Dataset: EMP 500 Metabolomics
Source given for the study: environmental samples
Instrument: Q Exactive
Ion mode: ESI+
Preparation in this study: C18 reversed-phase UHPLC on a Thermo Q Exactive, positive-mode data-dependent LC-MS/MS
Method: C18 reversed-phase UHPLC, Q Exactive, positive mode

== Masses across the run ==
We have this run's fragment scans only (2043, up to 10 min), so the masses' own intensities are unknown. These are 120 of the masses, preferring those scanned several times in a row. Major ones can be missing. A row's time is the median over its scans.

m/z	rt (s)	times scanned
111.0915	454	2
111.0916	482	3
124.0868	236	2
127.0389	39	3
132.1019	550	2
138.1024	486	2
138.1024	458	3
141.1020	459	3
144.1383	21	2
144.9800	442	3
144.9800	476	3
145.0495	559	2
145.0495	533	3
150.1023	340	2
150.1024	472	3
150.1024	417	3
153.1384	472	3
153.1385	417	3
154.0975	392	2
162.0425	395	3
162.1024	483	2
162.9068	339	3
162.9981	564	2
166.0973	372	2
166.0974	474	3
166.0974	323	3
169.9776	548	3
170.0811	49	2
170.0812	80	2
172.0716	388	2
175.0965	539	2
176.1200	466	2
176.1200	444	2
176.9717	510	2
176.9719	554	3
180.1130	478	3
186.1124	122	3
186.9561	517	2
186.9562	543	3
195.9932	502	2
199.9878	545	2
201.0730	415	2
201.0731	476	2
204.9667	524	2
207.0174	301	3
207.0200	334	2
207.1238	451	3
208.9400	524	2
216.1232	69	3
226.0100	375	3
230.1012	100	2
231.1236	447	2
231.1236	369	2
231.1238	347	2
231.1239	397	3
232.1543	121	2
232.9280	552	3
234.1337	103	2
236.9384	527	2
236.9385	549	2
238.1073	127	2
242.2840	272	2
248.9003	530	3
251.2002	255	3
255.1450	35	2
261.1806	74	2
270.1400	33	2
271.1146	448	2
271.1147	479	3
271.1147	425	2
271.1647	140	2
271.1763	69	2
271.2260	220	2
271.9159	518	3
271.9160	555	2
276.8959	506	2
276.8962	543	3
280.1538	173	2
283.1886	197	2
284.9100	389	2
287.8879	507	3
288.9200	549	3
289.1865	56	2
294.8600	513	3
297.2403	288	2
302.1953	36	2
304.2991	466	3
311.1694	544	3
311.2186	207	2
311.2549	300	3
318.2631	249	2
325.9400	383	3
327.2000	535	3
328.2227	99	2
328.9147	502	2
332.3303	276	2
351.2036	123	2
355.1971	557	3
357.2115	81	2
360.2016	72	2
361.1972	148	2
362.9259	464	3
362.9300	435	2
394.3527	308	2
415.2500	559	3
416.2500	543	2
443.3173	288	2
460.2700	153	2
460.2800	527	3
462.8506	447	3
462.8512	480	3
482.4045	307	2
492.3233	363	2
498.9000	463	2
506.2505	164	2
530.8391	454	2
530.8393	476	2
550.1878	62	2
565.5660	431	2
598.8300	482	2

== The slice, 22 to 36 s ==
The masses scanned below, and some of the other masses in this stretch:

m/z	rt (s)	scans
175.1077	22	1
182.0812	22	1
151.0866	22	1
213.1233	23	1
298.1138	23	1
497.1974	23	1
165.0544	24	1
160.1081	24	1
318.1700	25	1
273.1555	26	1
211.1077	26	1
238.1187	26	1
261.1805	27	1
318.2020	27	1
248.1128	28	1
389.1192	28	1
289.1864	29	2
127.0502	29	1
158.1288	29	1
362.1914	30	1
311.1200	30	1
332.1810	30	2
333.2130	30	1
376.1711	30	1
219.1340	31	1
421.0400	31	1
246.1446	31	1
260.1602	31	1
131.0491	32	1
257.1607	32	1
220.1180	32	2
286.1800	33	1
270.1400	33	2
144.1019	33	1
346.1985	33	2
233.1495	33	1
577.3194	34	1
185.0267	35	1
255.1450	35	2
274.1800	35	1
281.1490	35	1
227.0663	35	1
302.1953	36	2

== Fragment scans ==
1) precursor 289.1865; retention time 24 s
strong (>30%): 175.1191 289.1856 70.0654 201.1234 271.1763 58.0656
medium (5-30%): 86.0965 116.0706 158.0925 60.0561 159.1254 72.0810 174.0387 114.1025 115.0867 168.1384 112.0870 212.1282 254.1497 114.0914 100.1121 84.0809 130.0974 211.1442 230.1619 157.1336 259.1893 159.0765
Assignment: Likely formula C12H24N4O4 ([M+H]+, ion C12H25N4O4+). Class: Carboxylic acids and derivatives.
Fragment ions: 289.1856 = C12H25N4O4+ (precursor); 271.1763 = C12H23N4O3+ loss of H2O; 254.1497 = C12H20N3O3+ loss of H2O + NH3; 212.1282 = C11H18NO3+ loss of CH7N3O; 211.1442 = C11H19N2O2+ loss of CH6N2O2; 201.1234 = C9H17N2O3+ loss of C3H8N2O; 175.1191 = C6H15N4O2+; 168.1384 = C10H18NO+; 159.0765 = C6H11N2O3+; 158.0925 = C6H12N3O2+; 157.1336 = C8H17N2O+; 130.0974 = C5H12N3O+; 116.0706 = C5H10NO2+; 115.0867 = C5H11N2O+; 114.1025 = C5H12N3+; 114.0914 = C6H12NO+; 112.0870 = C5H10N3+; 100.1121 = C6H14N+; 86.0965 = C5H12N+; 84.0809 = C5H10N+; 72.0810 = C4H10N+; 70.0654 = C4H8N+; 58.0656 = C3H8N+

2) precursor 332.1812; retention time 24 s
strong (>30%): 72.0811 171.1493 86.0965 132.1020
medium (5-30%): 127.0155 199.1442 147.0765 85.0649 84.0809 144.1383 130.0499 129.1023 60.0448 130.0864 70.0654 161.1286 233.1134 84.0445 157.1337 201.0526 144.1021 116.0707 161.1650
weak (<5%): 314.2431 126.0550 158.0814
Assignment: Likely formula C14H25N3O6 ([M+H]+, ion C14H26N3O6+).
Candidates for C14H25N3O6 [M+H]+, with the chance of each: Val-Val-Asp, CC(C)C(N)C(=O)NC(C(=O)NC(CC(=O)O)C(=O)O)C(C)C 16%; other 84%
Fragment ions: 233.1134 = C9H17N2O5+ loss of C5H9NO; 199.1442 = C10H19N2O2+; 171.1493 = C9H19N2O+; 161.1650 = C8H21N2O+; 161.1286 = C7H17N2O2+; 158.0814 = C7H12NO3+; 157.1337 = C8H17N2O+; 147.0765 = C5H11N2O3+; 144.1383 = C8H18NO+; 144.1021 = C7H14NO2+; 132.1020 = C6H14NO2+; 130.0864 = C6H12NO2+; 130.0499 = C5H8NO3+; 129.1023 = C6H13N2O+; 126.0550 = C6H8NO2+; 116.0707 = C5H10NO2+; 86.0965 = C5H12N+; 85.0649 = C5H9O+; 84.0809 = C5H10N+; 84.0445 = C4H6NO+; 72.0811 = C4H10N+; 70.0654 = C4H8N+; 60.0448 = C2H6NO+

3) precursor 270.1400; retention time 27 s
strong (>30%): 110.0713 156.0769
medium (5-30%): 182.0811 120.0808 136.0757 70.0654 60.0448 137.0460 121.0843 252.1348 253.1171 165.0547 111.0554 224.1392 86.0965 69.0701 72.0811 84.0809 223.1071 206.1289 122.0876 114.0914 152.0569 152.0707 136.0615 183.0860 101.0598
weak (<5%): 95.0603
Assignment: By mass alone: 111.0554 C5H7N2O+, 70.0654 C4H8N+, 69.0701 C5H9+, 60.0448 C2H6NO+. Commonly read as 70.0654 (proline immonium), though other structures fit. No confident formula. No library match.

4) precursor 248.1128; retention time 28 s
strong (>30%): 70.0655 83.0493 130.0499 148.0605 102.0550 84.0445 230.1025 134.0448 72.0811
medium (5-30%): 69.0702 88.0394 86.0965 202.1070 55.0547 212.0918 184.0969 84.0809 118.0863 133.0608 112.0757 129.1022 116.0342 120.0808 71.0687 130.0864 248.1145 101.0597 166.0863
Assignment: Likely formula C10H17NO6 ([M+H]+, ion C10H18NO6+). Class: Carboxylic acids and derivatives.
Fragment ions: 248.1145 = C10H18NO6+ (precursor); 230.1025 = C10H16NO5+ loss of H2O; 212.0918 = C10H14NO4+ loss of 2 H2O; 202.1070 = C9H16NO4+ loss of CH2O2; 184.0969 = C9H14NO3+ loss of CH2O2 + H2O; 166.0863 = C9H12NO2+; 148.0605 = C5H10NO4+; 134.0448 = C4H8NO4+; 130.0864 = C6H12NO2+; 130.0499 = C5H8NO3+; 120.0808 = C8H10N+; 118.0863 = C5H12NO2+; 116.0342 = C4H6NO3+; 112.0757 = C6H10NO+; 102.0550 = C4H8NO2+; 101.0597 = C5H9O2+; 88.0394 = C3H6NO2+; 86.0965 = C5H12N+; 84.0809 = C5H10N+; 84.0445 = C4H6NO+; 83.0493 = C5H7O+; 72.0811 = C4H10N+; 70.0655 = C4H8N+; 69.0702 = C5H9+; 55.0547 = C4H7+

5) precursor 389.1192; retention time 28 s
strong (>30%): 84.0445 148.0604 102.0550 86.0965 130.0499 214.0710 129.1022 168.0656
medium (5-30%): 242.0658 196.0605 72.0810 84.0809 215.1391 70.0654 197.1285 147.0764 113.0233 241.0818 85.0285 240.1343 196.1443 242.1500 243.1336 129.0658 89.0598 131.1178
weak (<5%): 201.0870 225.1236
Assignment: Likely formula C15H20N2O10 ([M+H]+, ion C15H21N2O10+). Class: Carboxylic acids and derivatives.
Fragment ions: 243.1336 = C11H19N2O4+; 242.0658 = C10H12NO6+; 241.0818 = C10H13N2O5+; 225.1236 = C11H17N2O3+; 214.0710 = C9H12NO5+; 201.0870 = C8H13N2O4+; 197.1285 = C10H17N2O2+; 196.0605 = C9H10NO4+; 168.0656 = C8H10NO3+; 148.0604 = C5H10NO4+; 147.0764 = C5H11N2O3+; 131.1178 = C6H15N2O+; 130.0499 = C5H8NO3+; 129.1022 = C6H13N2O+; 129.0658 = C5H9N2O2+; 113.0233 = C5H5O3+; 102.0550 = C4H8NO2+; 89.0598 = C4H9O2+; 86.0965 = C5H12N+; 85.0285 = C4H5O2+; 84.0809 = C5H10N+; 84.0445 = C4H6NO+; 72.0810 = C4H10N+; 70.0654 = C4H8N+

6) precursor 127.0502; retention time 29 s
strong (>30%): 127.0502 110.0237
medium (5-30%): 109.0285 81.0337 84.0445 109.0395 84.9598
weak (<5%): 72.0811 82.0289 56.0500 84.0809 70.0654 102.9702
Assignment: Likely Thymine, Cc1cnc(O)nc1O (C5H6N2O2, [M+H]+).

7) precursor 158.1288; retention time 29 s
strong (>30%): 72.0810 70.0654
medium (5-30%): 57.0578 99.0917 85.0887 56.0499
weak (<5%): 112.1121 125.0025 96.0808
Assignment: Best ion formula, uncertain: C7H16N3O+. This spectrum alone may not be enough to confirm it.
Fragment ions: 99.0917 = C5H11N2+ loss of C2H5NO; 96.0808 = C6H10N+ loss of CH6N2O; 72.0810 = C4H10N+ loss of C3H6N2O; 70.0654 = C4H8N+ loss of C3H8N2O; 56.0499 = C3H6N+

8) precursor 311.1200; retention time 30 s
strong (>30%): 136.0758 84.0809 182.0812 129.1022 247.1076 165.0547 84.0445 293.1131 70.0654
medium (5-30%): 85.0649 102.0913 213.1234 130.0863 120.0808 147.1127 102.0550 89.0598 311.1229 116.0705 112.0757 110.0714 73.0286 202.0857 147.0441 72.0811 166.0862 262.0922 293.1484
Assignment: By mass alone: 147.1127 C6H15N2O2+, 136.0758 C8H10NO+, 130.0863 C6H12NO2+, 129.1022 C6H13N2O+, 120.0808 C8H10N+, 116.0705 C5H10NO2+, 112.0757 C6H10NO+, 102.0913 C5H12NO+, 102.0550 C4H8NO2+, 89.0598 C4H9O2+, 85.0649 C5H9O+, 84.0809 C5H10N+, 84.0445 C4H6NO+, 73.0286 C3H5O2+, 72.0811 C4H10N+, 70.0654 C4H8N+. Commonly read as 136.0758 (tyrosine immonium), 120.0808 (phenylalanine immonium), 84.0809 (lysine or pipecolate immonium), though other structures fit. No confident formula. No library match.

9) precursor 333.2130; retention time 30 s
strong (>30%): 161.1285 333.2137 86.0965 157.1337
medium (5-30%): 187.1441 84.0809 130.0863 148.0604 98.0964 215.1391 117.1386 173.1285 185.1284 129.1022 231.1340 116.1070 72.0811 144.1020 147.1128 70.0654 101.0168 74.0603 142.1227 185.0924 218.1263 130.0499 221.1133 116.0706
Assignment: Likely formula C14H28N4O5 ([M+H]+, ion C14H29N4O5+).
Fragment ions: 333.2137 = C14H29N4O5+ (precursor); 231.1340 = C10H19N2O4+; 221.1133 = C8H17N2O5+; 215.1391 = C10H19N2O3+; 187.1441 = C9H19N2O2+; 185.1284 = C9H17N2O2+; 185.0924 = C8H13N2O3+; 173.1285 = C8H17N2O2+; 161.1285 = C7H17N2O2+; 157.1337 = C8H17N2O+; 148.0604 = C5H10NO4+; 147.1128 = C6H15N2O2+; 144.1020 = C7H14NO2+; 142.1227 = C8H16NO+; 130.0863 = C6H12NO2+; 130.0499 = C5H8NO3+; 129.1022 = C6H13N2O+; 117.1386 = C6H17N2+; 116.1070 = C6H14NO+; 116.0706 = C5H10NO2+; 98.0964 = C6H12N+; 86.0965 = C5H12N+; 84.0809 = C5H10N+; 74.0603 = C3H8NO+; 72.0811 = C4H10N+; 70.0654 = C4H8N+

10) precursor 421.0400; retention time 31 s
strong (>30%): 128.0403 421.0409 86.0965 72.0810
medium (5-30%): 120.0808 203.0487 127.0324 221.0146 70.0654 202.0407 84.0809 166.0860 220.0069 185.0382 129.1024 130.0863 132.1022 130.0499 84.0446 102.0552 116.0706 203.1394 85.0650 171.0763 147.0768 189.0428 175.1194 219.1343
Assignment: By mass alone: 171.0763 C7H11N2O3+, 132.1022 C6H14NO2+, 130.0863 C6H12NO2+, 130.0499 C5H8NO3+, 129.1024 C6H13N2O+, 120.0808 C8H10N+, 116.0706 C5H10NO2+, 102.0552 C4H8NO2+, 86.0965 C5H12N+, 85.0650 C5H9O+, 84.0809 C5H10N+, 84.0446 C4H6NO+, 72.0810 C4H10N+, 70.0654 C4H8N+. Commonly read as 120.0808 (phenylalanine immonium), 86.0965 (leucine or isoleucine immonium), 84.0809 (lysine or pipecolate immonium), though other structures fit. No confident formula. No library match.

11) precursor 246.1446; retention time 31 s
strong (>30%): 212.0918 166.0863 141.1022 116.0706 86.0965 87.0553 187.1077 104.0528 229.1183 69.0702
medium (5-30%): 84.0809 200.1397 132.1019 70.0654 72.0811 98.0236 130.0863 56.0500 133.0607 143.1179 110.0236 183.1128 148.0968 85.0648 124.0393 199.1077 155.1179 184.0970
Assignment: Likely formula C10H19N3O4 ([M+H]+, ion C10H20N3O4+).
Candidates for C10H19N3O4 [M+H]+, with the chance of each: Asparaginyl-Isoleucine, CCC(C)C(NC(=O)C(N)CC(N)=O)C(=O)O 18%; Asn-Leu, CC(C)CC(NC(=O)C(N)CC(N)=O)C(=O)O 4%; other 78%
Fragment ions: 229.1183 = C10H17N2O4+ loss of NH3; 200.1397 = C9H18N3O2+ loss of CH2O2; 199.1077 = C9H15N2O3+ loss of CH5NO; 187.1077 = C8H15N2O3+ loss of C2H5NO; 184.0970 = C9H14NO3+ loss of CH6N2O; 183.1128 = C9H15N2O2+ loss of CH5NO2; 166.0863 = C9H12NO2+; 155.1179 = C8H15N2O+ loss of C2H5NO3; 148.0968 = C6H14NO3+ loss of C4H6N2O; 143.1179 = C7H15N2O+; 141.1022 = C7H13N2O+; 133.0607 = C4H9N2O3+; 132.1019 = C6H14NO2+; 130.0863 = C6H12NO2+; 124.0393 = C6H6NO2+; 116.0706 = C5H10NO2+; 110.0236 = C5H4NO2+; 98.0236 = C4H4NO2+; 87.0553 = C3H7N2O+; 86.0965 = C5H12N+; 85.0648 = C5H9O+; 84.0809 = C5H10N+; 72.0811 = C4H10N+; 70.0654 = C4H8N+; 69.0702 = C5H9+; 56.0500 = C3H6N+

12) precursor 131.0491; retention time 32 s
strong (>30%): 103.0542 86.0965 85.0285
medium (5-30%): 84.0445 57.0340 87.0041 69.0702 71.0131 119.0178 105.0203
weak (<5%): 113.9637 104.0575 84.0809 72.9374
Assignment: Neutral losses: CO to 103.0542. By mass alone: 103.0542 C8H7+, 69.0702 C5H9+, 57.0340 C3H5O+. No confident formula. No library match.

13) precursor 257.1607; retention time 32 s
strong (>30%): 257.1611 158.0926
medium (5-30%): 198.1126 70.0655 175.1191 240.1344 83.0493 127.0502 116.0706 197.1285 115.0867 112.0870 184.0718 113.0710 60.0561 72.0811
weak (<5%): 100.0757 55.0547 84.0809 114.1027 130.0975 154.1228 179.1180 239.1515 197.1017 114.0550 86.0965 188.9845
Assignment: Likely formula C11H20N4O3 ([M+H]+, ion C11H21N4O3+). Class: Carboxylic acids and derivatives.
Fragment ions: 257.1611 = C11H21N4O3+ (precursor); 240.1344 = C11H18N3O3+ loss of NH3; 239.1515 = C11H19N4O2+ loss of H2O; 198.1126 = C10H16NO3+ loss of CH5N3; 197.1285 = C10H17N2O2+ loss of CH4N2O; 184.0718 = C7H10N3O3+ loss of C4H11N; 179.1180 = C10H15N2O+ loss of CH6N2O2; 175.1191 = C6H15N4O2+ loss of C5H6O; 158.0926 = C6H12N3O2+ loss of C5H9NO; 154.1228 = C9H16NO+; 130.0975 = C5H12N3O+; 127.0502 = C5H7N2O2+; 116.0706 = C5H10NO2+; 115.0867 = C5H11N2O+; 114.1027 = C5H12N3+; 114.0550 = C5H8NO2+; 113.0710 = C5H9N2O+; 112.0870 = C5H10N3+; 100.0757 = C5H10NO+; 86.0965 = C5H12N+; 84.0809 = C5H10N+; 83.0493 = C5H7O+; 72.0811 = C4H10N+; 70.0655 = C4H8N+; 55.0547 = C4H7+

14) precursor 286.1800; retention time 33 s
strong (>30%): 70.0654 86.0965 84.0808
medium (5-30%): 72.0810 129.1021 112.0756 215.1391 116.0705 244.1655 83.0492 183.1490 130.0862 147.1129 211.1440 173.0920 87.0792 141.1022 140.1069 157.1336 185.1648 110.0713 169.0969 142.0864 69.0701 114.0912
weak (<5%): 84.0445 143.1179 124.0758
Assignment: By mass alone: 142.0864 C7H12NO2+, 116.0705 C5H10NO2+, 86.0965 C5H12N+, 84.0808 C5H10N+, 83.0492 C5H7O+, 72.0810 C4H10N+, 70.0654 C4H8N+, 69.0701 C5H9+. Commonly read as 86.0965 (leucine or isoleucine immonium), 84.0808 (lysine or pipecolate immonium), 70.0654 (proline immonium), though other structures fit. Ranked ion formulas (unconfirmed): C18H24NO2+ 0.50. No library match.

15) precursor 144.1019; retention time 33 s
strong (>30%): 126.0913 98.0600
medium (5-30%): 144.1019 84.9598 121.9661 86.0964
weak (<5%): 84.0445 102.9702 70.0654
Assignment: The ion is C7H14NO2+.
Fragment ions: 144.1019 = C7H14NO2+ (precursor); 126.0913 = C7H12NO+ loss of H2O; 98.0600 = C5H8NO+ loss of C2H6O; 86.0964 = C5H12N+ loss of C2H2O2; 84.0445 = C4H6NO+ loss of C3H8O; 70.0654 = C4H8N+ loss of C3H6O2

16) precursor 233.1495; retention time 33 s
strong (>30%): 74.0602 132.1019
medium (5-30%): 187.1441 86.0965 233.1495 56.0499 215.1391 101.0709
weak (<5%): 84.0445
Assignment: Likely formula C10H20N2O4 ([M+H]+, ion C10H21N2O4+). Class: Carboxylic acids and derivatives.
Fragment ions: 233.1495 = C10H21N2O4+ (precursor); 215.1391 = C10H19N2O3+ loss of H2O; 187.1441 = C9H19N2O2+ loss of CH2O2; 132.1019 = C6H14NO2+; 101.0709 = C4H9N2O+; 86.0965 = C5H12N+; 84.0445 = C4H6NO+; 74.0602 = C3H8NO+; 56.0499 = C3H6N+

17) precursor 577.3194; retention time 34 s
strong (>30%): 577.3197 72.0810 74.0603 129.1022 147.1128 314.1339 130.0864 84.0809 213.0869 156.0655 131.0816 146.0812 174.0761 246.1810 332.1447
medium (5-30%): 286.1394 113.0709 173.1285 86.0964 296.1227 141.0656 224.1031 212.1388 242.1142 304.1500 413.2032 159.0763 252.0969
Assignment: By mass alone: 159.0763 C6H11N2O3+, 156.0655 C7H10NO3+, 147.1128 C6H15N2O2+, 146.0812 C6H12NO3+, 141.0656 C6H9N2O2+, 131.0816 C5H11N2O2+, 130.0864 C6H12NO2+, 113.0709 C5H9N2O+, 86.0964 C5H12N+, 84.0809 C5H10N+, 74.0603 C3H8NO+, 72.0810 C4H10N+. Commonly read as 86.0964 (leucine or isoleucine immonium), 84.0809 (lysine or pipecolate immonium), though other structures fit. Ranked ion formulas (unconfirmed): C24H45N6O10+ 0.42. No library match.

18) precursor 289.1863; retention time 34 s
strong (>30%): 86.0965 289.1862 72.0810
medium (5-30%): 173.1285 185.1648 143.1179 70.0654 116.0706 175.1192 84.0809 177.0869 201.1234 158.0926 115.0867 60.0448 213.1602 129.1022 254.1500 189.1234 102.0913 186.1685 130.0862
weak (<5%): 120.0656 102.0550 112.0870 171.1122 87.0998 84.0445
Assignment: Likely formula C12H24N4O4 ([M+H]+, ion C12H25N4O4+).
Fragment ions: 289.1862 = C12H25N4O4+ (precursor); 254.1500 = C12H20N3O3+ loss of H2O + NH3; 213.1602 = C11H21N2O2+ loss of CH4N2O2; 201.1234 = C9H17N2O3+ loss of C3H8N2O; 189.1234 = C8H17N2O3+; 185.1648 = C10H21N2O+; 177.0869 = C6H13N2O4+; 175.1192 = C6H15N4O2+; 173.1285 = C8H17N2O2+; 171.1122 = C8H15N2O2+; 158.0926 = C6H12N3O2+; 143.1179 = C7H15N2O+; 130.0862 = C6H12NO2+; 129.1022 = C6H13N2O+; 120.0656 = C4H10NO3+; 116.0706 = C5H10NO2+; 115.0867 = C5H11N2O+; 112.0870 = C5H10N3+; 102.0913 = C5H12NO+; 102.0550 = C4H8NO2+; 86.0965 = C5H12N+; 84.0809 = C5H10N+; 84.0445 = C4H6NO+; 72.0810 = C4H10N+; 70.0654 = C4H8N+; 60.0448 = C2H6NO+

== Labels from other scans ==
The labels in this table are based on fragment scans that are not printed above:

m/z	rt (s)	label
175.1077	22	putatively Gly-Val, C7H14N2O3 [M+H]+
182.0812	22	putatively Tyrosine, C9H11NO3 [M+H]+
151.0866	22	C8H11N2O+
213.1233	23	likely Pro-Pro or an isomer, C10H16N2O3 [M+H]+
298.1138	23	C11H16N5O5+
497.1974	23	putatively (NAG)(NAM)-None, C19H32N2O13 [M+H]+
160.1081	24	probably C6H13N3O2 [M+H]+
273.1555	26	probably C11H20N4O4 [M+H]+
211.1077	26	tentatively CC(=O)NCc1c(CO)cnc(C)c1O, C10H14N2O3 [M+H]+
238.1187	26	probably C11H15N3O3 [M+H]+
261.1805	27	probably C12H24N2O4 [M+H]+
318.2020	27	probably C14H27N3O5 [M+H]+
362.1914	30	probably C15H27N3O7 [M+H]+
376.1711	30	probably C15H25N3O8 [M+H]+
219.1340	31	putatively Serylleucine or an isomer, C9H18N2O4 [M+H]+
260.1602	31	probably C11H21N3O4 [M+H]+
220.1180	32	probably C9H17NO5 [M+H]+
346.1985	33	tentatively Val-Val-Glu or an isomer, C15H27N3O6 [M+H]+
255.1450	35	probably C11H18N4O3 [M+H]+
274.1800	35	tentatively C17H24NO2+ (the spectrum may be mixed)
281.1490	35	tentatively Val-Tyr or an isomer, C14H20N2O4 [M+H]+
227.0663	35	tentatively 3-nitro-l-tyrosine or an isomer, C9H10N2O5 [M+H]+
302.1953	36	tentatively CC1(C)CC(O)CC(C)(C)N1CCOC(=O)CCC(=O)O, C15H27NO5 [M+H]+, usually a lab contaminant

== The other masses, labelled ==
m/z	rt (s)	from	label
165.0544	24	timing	probably [M+H-NH3]+ of the molecule that gives 182.0812 (putatively Tyrosine)
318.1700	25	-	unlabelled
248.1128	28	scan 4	probably C10H17NO6 [M+H]+
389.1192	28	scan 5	probably C15H20N2O10 [M+H]+
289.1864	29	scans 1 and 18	probably C12H24N4O4 [M+H]+
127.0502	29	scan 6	likely Thymine, C5H6N2O2 [M+H]+
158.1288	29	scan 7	tentatively C7H16N3O+
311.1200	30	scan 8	unlabelled
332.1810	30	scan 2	probably C14H25N3O6 [M+H]+
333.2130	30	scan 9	probably C14H28N4O5 [M+H]+
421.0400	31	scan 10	unlabelled
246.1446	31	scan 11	probably C10H19N3O4 [M+H]+
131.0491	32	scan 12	unlabelled
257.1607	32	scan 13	probably C11H20N4O3 [M+H]+
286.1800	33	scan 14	unlabelled
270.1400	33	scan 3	unlabelled
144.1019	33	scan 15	C7H14NO2+
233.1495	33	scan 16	probably C10H20N2O4 [M+H]+
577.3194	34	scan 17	unlabelled
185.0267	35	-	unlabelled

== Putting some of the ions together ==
- At 22 s, 2 masses probably come from one molecule, putatively Tyrosine (C9H11NO3): 182.0812 [M+H]+ and 165.0544 [M+H-NH3]+.